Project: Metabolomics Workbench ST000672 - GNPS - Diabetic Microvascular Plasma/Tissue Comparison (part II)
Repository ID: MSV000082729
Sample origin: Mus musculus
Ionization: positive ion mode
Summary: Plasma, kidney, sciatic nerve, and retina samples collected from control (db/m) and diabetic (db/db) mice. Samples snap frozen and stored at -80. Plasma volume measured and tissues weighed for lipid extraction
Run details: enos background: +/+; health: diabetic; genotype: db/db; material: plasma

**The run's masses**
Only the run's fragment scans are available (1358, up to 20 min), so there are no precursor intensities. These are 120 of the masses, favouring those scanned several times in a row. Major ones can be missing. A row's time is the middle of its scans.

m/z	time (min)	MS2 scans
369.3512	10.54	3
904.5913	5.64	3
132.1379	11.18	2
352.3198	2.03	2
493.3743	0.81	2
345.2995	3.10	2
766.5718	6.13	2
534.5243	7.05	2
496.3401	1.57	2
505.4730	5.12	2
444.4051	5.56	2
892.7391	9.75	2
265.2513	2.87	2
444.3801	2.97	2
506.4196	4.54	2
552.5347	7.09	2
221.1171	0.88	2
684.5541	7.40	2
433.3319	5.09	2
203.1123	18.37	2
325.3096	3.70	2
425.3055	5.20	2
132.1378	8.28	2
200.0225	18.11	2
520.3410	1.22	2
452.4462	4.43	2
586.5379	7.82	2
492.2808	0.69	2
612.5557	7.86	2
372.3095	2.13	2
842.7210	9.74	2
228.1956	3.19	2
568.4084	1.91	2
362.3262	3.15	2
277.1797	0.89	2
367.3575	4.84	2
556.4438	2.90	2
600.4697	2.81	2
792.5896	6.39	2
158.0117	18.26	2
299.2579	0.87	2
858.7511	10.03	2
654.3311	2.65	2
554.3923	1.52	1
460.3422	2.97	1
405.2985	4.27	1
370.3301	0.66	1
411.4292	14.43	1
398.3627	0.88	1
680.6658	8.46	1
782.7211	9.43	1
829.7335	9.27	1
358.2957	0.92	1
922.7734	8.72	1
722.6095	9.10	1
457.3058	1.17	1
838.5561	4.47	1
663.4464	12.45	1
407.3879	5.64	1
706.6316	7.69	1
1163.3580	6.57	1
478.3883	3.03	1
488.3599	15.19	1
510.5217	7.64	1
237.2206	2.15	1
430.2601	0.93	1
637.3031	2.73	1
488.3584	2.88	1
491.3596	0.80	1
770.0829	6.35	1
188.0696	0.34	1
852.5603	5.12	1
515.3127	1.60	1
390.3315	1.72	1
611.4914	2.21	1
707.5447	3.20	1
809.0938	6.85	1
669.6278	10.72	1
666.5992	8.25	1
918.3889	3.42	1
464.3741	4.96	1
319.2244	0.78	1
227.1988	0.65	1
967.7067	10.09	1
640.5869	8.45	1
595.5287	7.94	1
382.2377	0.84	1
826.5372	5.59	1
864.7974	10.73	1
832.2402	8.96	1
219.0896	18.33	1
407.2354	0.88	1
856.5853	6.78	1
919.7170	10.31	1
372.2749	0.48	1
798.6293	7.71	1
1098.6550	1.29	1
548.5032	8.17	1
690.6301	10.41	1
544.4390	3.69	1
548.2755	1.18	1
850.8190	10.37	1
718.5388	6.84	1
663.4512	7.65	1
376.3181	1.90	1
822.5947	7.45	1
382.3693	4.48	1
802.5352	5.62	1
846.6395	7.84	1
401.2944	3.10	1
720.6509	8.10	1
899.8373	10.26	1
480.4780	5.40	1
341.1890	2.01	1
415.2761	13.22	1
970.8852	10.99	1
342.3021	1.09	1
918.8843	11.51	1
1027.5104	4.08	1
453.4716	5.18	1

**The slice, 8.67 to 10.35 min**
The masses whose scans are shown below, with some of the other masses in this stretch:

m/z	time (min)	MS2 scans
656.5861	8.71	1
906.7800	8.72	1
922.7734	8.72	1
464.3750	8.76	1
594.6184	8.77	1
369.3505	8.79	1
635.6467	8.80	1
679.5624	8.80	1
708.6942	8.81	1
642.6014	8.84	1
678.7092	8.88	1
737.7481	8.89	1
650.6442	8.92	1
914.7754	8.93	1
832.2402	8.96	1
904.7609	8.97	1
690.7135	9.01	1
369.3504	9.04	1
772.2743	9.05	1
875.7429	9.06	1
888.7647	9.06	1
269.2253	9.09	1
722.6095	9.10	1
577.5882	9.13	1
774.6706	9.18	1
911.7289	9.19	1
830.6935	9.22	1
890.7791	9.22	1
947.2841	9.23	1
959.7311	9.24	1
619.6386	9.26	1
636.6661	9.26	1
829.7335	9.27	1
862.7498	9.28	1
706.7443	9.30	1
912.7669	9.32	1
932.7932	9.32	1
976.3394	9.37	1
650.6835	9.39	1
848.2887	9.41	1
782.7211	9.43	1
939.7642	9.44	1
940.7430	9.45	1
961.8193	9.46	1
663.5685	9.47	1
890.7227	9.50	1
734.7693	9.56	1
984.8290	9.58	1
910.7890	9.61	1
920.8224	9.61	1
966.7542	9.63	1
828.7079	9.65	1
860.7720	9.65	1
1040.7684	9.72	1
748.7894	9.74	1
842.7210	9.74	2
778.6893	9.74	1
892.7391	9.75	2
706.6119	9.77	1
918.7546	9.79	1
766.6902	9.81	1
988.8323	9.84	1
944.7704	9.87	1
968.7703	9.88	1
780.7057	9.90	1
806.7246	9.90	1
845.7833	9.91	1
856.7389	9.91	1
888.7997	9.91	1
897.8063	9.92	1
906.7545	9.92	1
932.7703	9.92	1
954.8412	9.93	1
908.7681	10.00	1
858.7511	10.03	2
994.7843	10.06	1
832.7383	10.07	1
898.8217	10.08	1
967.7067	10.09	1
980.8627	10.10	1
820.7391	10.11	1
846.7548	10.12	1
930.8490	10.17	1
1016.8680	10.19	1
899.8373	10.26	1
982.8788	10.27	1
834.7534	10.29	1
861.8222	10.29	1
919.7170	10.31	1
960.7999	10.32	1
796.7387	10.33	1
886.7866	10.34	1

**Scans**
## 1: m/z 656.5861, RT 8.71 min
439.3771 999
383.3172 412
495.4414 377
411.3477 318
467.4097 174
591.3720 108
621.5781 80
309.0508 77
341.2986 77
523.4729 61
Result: Level 3: C39H74O6 | [M+NH4]+ | TG 36:0 or isomer. Belongs to triacylglycerol.
Assigned peaks:
m/z 383.3172 C23H43O4+
m/z 411.3477 C25H47O4+
m/z 439.3771 C27H51O4+
m/z 467.4097 C29H55O4+ (loss of C10H23NO2)
m/z 495.4414 C31H59O4+ (loss of C8H19NO2)

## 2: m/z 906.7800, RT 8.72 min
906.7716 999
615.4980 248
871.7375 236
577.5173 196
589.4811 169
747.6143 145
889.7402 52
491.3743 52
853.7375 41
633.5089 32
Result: Composition C55H104NO8+; not identified further. Likely class: Glycerolipids.
Assigned peaks:
m/z 491.3743 C30H51O5+
m/z 577.5173 C37H69O4+
m/z 589.4811 C37H65O5+
m/z 633.5089 C39H69O6+
m/z 747.6143 C46H83O7+ (loss of C9H21NO)
m/z 871.7375 C55H99O7+ (loss of H2O + NH3)
m/z 906.7716 C55H104NO8+ precursor

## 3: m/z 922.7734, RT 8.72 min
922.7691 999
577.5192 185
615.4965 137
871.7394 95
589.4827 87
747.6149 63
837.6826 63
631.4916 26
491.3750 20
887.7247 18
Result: Best ion formula, uncertain: C55H104NO9+.
Assigned peaks:
m/z 491.3750 C30H51O5+
m/z 577.5192 C37H69O4+
m/z 589.4827 C37H65O5+
m/z 747.6149 C46H83O7+ (loss of C9H21NO2)
m/z 837.6826 C50H93O9+ (loss of C5H11N)
m/z 922.7691 C55H104NO9+ precursor

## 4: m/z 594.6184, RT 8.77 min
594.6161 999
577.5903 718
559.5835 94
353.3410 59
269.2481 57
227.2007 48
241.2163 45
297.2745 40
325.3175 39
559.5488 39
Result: Best ion formula, uncertain: C39H80NO2+. A better scan would help confirm this.
Possible structures for C39H76O2 [M+NH4]+ (probability):
henicosyl (Z)-octadec-9-enoate, CCCCCCCCC=CCCCCCCCC(=O)OCCCCCCCCCCCCCCCCCCCCC 0.05
15-methylhexadecyl (E)-docos-13-enoate, CCCCCCCCC=CCCCCCCCCCCCC(=O)OCCCCCCCCCCCCCCC(C)C 0.04
something else 0.91
Assigned peaks:
m/z 227.2007 C14H27O2+
m/z 241.2163 C15H29O2+
m/z 269.2481 C17H33O2+
m/z 353.3410 C23H45O2+
m/z 559.5835 C39H75O+ (loss of H2O + NH3)
m/z 577.5903 C39H77O2+ (loss of NH3)
m/z 594.6161 C39H80NO2+ precursor

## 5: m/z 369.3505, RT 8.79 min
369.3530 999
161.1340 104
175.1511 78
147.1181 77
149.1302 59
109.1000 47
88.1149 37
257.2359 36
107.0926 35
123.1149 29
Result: Best ion formula, uncertain: C27H45+.

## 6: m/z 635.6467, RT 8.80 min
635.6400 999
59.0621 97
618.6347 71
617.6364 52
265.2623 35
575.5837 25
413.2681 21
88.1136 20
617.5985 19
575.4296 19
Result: Mass differences fit H2O to 617.6364.

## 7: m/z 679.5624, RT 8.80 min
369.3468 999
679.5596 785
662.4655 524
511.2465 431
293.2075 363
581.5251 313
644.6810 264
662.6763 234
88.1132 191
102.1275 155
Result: By mass alone: 102.1275 C6H16N+, 88.1132 C5H14N+.

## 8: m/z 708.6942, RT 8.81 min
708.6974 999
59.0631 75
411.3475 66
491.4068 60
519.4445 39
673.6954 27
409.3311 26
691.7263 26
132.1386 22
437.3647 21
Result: By mass alone: 132.1386 C7H18NO+.

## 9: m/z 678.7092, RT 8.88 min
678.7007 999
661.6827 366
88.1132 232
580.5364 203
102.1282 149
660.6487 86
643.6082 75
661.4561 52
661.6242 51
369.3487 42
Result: Mass differences fit NH3 to 661.6827. By mass alone: 102.1282 C6H16N+, 88.1132 C5H14N+.

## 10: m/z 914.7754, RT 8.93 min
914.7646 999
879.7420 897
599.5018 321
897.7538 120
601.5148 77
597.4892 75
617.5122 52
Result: Ion C57H104NO7+, likely [M+NH4]+ of C57H100O7; structure open. Likely class: Glycerolipids.
Assigned peaks:
m/z 597.4892 C39H65O4+
m/z 599.5018 C39H67O4+
m/z 617.5122 C39H69O5+
m/z 879.7420 C57H99O6+ (loss of H2O + NH3)
m/z 897.7538 C57H101O7+ (loss of NH3)

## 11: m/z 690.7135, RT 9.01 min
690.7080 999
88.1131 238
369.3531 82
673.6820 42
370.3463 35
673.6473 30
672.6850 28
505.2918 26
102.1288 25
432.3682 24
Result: By mass alone: 102.1288 C6H16N+, 88.1131 C5H14N+. Tentative formulas, best first: C46H92NO2+, score 0.46.

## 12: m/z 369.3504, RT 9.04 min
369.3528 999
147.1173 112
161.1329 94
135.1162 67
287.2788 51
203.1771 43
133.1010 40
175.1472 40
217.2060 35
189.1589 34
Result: Composition C27H45+; not identified further.

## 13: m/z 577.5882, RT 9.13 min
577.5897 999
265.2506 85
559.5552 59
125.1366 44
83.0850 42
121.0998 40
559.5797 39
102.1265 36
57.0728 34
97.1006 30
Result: Mass differences fit H2O to 559.5797. By mass alone: 97.1006 C7H13+, 83.0850 C6H11+.

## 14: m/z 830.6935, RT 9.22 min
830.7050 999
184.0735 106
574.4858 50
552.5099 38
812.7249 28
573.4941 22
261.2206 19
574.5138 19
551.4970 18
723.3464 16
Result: A weak lead: PC O-40:1, C48H96NO7P, [M+H]+. A better scan would help confirm this.
Assigned peaks:
m/z 184.0735 C5H15NO4P+
m/z 261.2206 C18H29O+
m/z 830.7050 C48H97NO7P+ precursor

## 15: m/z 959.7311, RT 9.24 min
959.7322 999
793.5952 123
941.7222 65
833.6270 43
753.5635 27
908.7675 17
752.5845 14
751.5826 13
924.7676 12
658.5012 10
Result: Mass differences fit H2O to 941.7222.

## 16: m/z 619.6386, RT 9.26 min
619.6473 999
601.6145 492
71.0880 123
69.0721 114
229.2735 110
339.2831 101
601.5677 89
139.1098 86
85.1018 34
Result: Composition C42H83O2+; not identified further. Another ion of the same compound would help confirm this.

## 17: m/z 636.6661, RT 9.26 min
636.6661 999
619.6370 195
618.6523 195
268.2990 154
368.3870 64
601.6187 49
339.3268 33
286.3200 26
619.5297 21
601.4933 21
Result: Composition C42H86NO2+; not identified further.
Possible structures for C42H85NO2 [M+H]+ (probability):
N-[(2S,3R)-3-hydroxyoctadecan-2-yl]tetracosanamide, CCCCCCCCCCCCCCCCCCCCCCCC(=O)NC(C)C(O)CCCCCCCCCCCCCCC 0.07
N-(1-hydroxyoctadecan-2-yl)tetracosanamide, CCCCCCCCCCCCCCCCCCCCCCCC(=O)NC(CO)CCCCCCCCCCCCCCCC 0.07
something else 0.86
Assigned peaks:
m/z 268.2990 C18H38N+
m/z 339.3268 C22H43O2+
m/z 618.6523 C42H84NO+ (loss of H2O)
m/z 619.6370 C42H83O2+ (loss of NH3)
m/z 636.6661 C42H86NO2+ precursor

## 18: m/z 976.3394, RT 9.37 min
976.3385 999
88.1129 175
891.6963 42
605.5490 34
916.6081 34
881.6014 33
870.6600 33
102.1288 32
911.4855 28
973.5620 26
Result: By mass alone: 102.1288 C6H16N+, 88.1129 C5H14N+.

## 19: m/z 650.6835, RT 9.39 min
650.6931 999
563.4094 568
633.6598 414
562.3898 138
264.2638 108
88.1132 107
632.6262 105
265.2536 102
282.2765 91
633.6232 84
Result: Mass differences fit NH3 to 633.6598. By mass alone: 88.1132 C5H14N+.

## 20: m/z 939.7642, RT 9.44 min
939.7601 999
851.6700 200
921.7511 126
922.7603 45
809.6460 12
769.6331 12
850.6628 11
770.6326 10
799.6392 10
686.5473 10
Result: Best ion formula, uncertain: C57H104NaO8+.

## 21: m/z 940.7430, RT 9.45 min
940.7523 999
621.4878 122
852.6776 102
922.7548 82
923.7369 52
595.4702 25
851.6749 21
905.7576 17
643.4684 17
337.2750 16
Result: Level 4: C61H98NO6+.
Assigned peaks:
m/z 337.2750 C21H37O3+
m/z 595.4702 C39H63O4+
m/z 621.4878 C41H65O4+
m/z 851.6749 C61H87O2+
m/z 852.6776 C61H88O2+•
m/z 923.7369 C61H97NO5+•
m/z 940.7523 C61H98NO6+ precursor

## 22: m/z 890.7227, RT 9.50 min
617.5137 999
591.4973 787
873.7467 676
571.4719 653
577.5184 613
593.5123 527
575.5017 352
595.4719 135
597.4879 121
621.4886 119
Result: Best ion formula, uncertain: C57H96NO6+.
Assigned peaks:
m/z 571.4719 C37H63O4+
m/z 575.5017 C37H67O4+
m/z 577.5184 C37H69O4+
m/z 591.4973 C37H67O5+
m/z 593.5123 C37H69O5+
m/z 595.4719 C39H63O4+
m/z 597.4879 C39H65O4+
m/z 617.5137 C39H69O5+
m/z 621.4886 C41H65O4+

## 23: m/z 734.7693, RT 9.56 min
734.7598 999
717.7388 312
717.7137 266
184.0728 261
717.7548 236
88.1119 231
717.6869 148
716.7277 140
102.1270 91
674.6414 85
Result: By mass alone: 102.1270 C6H16N+, 88.1119 C5H14N+.

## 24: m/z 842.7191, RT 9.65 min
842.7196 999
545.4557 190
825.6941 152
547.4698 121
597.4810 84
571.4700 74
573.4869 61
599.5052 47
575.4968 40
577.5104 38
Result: Composition C53H96NO6+; not identified further. Likely class: Glycerolipids.
Assigned peaks:
m/z 545.4557 C35H61O4+
m/z 571.4700 C37H63O4+
m/z 573.4869 C37H65O4+
m/z 577.5104 C36H67NO4+•
m/z 599.5052 C39H67O4+
m/z 825.6941 C53H93O6+ (loss of NH3)
m/z 842.7196 C53H96NO6+ precursor

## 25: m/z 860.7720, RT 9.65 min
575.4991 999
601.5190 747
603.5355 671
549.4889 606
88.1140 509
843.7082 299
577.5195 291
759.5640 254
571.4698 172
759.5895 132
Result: Composition C54H102NO6+; not identified further. A better scan would help confirm this.

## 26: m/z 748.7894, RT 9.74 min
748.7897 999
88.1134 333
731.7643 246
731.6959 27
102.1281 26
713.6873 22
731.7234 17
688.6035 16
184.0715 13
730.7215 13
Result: Mass differences fit NH3 to 731.7643. By mass alone: 102.1281 C6H16N+.

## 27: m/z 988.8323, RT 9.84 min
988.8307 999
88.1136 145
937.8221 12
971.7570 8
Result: Best ion formula, uncertain: C64H110NO6+.

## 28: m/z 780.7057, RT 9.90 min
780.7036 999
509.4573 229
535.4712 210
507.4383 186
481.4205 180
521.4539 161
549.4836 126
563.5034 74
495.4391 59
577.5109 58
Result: Formula only (level 4): ion C48H94NO6+; adduct uncertain.
Assigned peaks:
m/z 495.4391 C31H59O4+
m/z 509.4573 C32H61O4+
m/z 535.4712 C34H63O4+
m/z 563.5034 C36H67O4+
m/z 577.5109 C36H67NO4+•
m/z 780.7036 C48H94NO6+ precursor

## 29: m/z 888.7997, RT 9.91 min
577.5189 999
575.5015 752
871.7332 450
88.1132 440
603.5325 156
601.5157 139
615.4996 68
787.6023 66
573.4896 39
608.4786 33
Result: Composition C56H106NO6+; not identified further.
Assigned peaks:
m/z 575.5015 C37H67O4+
m/z 577.5189 C37H69O4+
m/z 603.5325 C39H71O4+

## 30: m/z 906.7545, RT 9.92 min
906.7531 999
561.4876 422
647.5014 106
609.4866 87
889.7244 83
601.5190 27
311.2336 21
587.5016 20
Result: Level 3: TG 55:8 | C58H96O6 | [M+NH4]+.
Assigned peaks:
m/z 561.4876 C36H65O4+
m/z 587.5016 C38H67O4+
m/z 601.5190 C39H69O4+
m/z 609.4866 C40H65O4+
m/z 647.5014 C43H67O4+
m/z 889.7244 C58H97O6+ (loss of NH3)
m/z 906.7531 C58H100NO6+ precursor

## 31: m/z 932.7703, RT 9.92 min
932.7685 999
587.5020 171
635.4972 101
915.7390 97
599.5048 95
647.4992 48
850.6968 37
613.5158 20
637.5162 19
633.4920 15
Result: Formula only (level 4): ion C60H102NO6+; adduct uncertain.
Assigned peaks:
m/z 587.5020 C38H67O4+
m/z 599.5048 C39H67O4+
m/z 633.4920 C42H65O4+
m/z 850.6968 C54H92NO6+ (loss of C6H10)
m/z 932.7685 C60H102NO6+ precursor

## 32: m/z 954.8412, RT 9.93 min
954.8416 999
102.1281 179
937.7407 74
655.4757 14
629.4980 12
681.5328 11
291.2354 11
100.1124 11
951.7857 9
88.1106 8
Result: By mass alone: 102.1281 C6H16N+, 100.1124 C6H14N+.

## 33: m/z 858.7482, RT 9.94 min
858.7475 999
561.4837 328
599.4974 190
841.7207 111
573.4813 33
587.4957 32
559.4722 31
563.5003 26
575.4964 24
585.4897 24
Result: Best ion formula, uncertain: C54H98NO6+. What was isolated is the M+2 isotope of that ion.

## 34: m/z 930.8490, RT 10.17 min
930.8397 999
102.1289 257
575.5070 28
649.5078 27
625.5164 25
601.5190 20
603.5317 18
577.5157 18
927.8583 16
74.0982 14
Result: By mass alone: 102.1289 C6H16N+.

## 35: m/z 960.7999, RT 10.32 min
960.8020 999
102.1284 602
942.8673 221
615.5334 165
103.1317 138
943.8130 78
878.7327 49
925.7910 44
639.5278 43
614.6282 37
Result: Composition C62H106NO6+; not identified further. Likely class: Glycerolipids.
Assigned peaks:
m/z 614.6282 C42H80NO+
m/z 615.5334 C40H71O4+
m/z 960.8020 C62H106NO6+ precursor

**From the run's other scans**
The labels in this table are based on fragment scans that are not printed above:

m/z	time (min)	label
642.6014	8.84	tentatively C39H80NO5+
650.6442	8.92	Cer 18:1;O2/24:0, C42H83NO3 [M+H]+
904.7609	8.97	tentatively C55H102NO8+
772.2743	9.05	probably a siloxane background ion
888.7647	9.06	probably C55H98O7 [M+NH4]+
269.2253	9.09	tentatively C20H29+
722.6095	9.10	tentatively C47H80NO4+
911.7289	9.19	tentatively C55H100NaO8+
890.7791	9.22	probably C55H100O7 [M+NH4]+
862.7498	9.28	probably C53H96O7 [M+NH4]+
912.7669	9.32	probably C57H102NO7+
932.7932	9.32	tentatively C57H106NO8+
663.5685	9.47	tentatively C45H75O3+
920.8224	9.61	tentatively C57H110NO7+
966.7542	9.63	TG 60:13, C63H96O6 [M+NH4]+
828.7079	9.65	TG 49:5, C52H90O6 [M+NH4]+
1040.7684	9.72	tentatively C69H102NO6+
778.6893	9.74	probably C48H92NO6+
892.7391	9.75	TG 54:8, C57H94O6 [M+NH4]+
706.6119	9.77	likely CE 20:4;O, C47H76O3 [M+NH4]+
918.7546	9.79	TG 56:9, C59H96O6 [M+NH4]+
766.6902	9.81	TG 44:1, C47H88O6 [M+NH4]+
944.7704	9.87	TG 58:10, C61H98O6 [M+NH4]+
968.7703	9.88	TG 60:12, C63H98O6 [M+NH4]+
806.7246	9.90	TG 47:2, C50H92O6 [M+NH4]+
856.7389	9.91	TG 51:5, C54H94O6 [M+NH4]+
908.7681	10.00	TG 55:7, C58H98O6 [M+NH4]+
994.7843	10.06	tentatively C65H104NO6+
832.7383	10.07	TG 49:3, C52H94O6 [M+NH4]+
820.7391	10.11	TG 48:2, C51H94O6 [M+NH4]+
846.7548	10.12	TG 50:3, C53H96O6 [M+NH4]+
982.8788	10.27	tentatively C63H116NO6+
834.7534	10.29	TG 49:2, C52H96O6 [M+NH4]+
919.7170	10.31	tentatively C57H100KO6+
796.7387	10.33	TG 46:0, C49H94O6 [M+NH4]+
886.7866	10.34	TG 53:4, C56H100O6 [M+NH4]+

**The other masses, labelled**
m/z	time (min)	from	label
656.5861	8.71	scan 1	tentatively TG 36:0 or an isomer, C39H74O6 [M+NH4]+
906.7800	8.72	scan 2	C55H104NO8+
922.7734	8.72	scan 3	tentatively C55H104NO9+
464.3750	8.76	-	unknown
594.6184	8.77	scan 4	tentatively C39H80NO2+
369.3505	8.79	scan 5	tentatively C27H45+
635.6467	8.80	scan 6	unknown
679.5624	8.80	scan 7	unknown
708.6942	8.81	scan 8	unknown
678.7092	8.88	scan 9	unknown
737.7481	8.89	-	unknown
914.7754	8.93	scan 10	probably C57H100O7 [M+NH4]+
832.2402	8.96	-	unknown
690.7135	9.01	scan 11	unknown
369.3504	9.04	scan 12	probably C27H45+
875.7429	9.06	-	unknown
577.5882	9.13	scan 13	unknown
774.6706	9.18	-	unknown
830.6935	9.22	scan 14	tentatively PC O-40:1, C48H96NO7P [M+H]+
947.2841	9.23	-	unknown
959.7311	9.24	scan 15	unknown
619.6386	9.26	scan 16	probably C42H83O2+
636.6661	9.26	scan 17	C42H86NO2+
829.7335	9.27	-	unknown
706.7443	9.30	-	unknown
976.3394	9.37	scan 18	unknown
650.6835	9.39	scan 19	unknown
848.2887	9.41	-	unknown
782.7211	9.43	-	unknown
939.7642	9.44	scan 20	tentatively C57H104NaO8+
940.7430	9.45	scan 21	C61H98NO6+
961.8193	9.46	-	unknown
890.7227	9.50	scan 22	tentatively C57H96NO6+
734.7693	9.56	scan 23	unknown
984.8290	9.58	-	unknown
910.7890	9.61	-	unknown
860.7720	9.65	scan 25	probably C54H102NO6+
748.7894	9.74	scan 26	unknown
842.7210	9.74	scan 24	C53H96NO6+
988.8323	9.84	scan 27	tentatively C64H110NO6+
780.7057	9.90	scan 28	C48H94NO6+
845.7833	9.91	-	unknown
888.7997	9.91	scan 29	C56H106NO6+
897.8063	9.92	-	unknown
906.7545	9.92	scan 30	TG 55:8, C58H96O6 [M+NH4]+
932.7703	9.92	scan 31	C60H102NO6+
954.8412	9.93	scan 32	unknown
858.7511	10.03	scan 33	perhaps an isotope peak of C54H98NO6+
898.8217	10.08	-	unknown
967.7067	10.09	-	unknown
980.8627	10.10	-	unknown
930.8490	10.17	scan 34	unknown
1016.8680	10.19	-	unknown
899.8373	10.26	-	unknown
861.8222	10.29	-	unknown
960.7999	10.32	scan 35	C62H106NO6+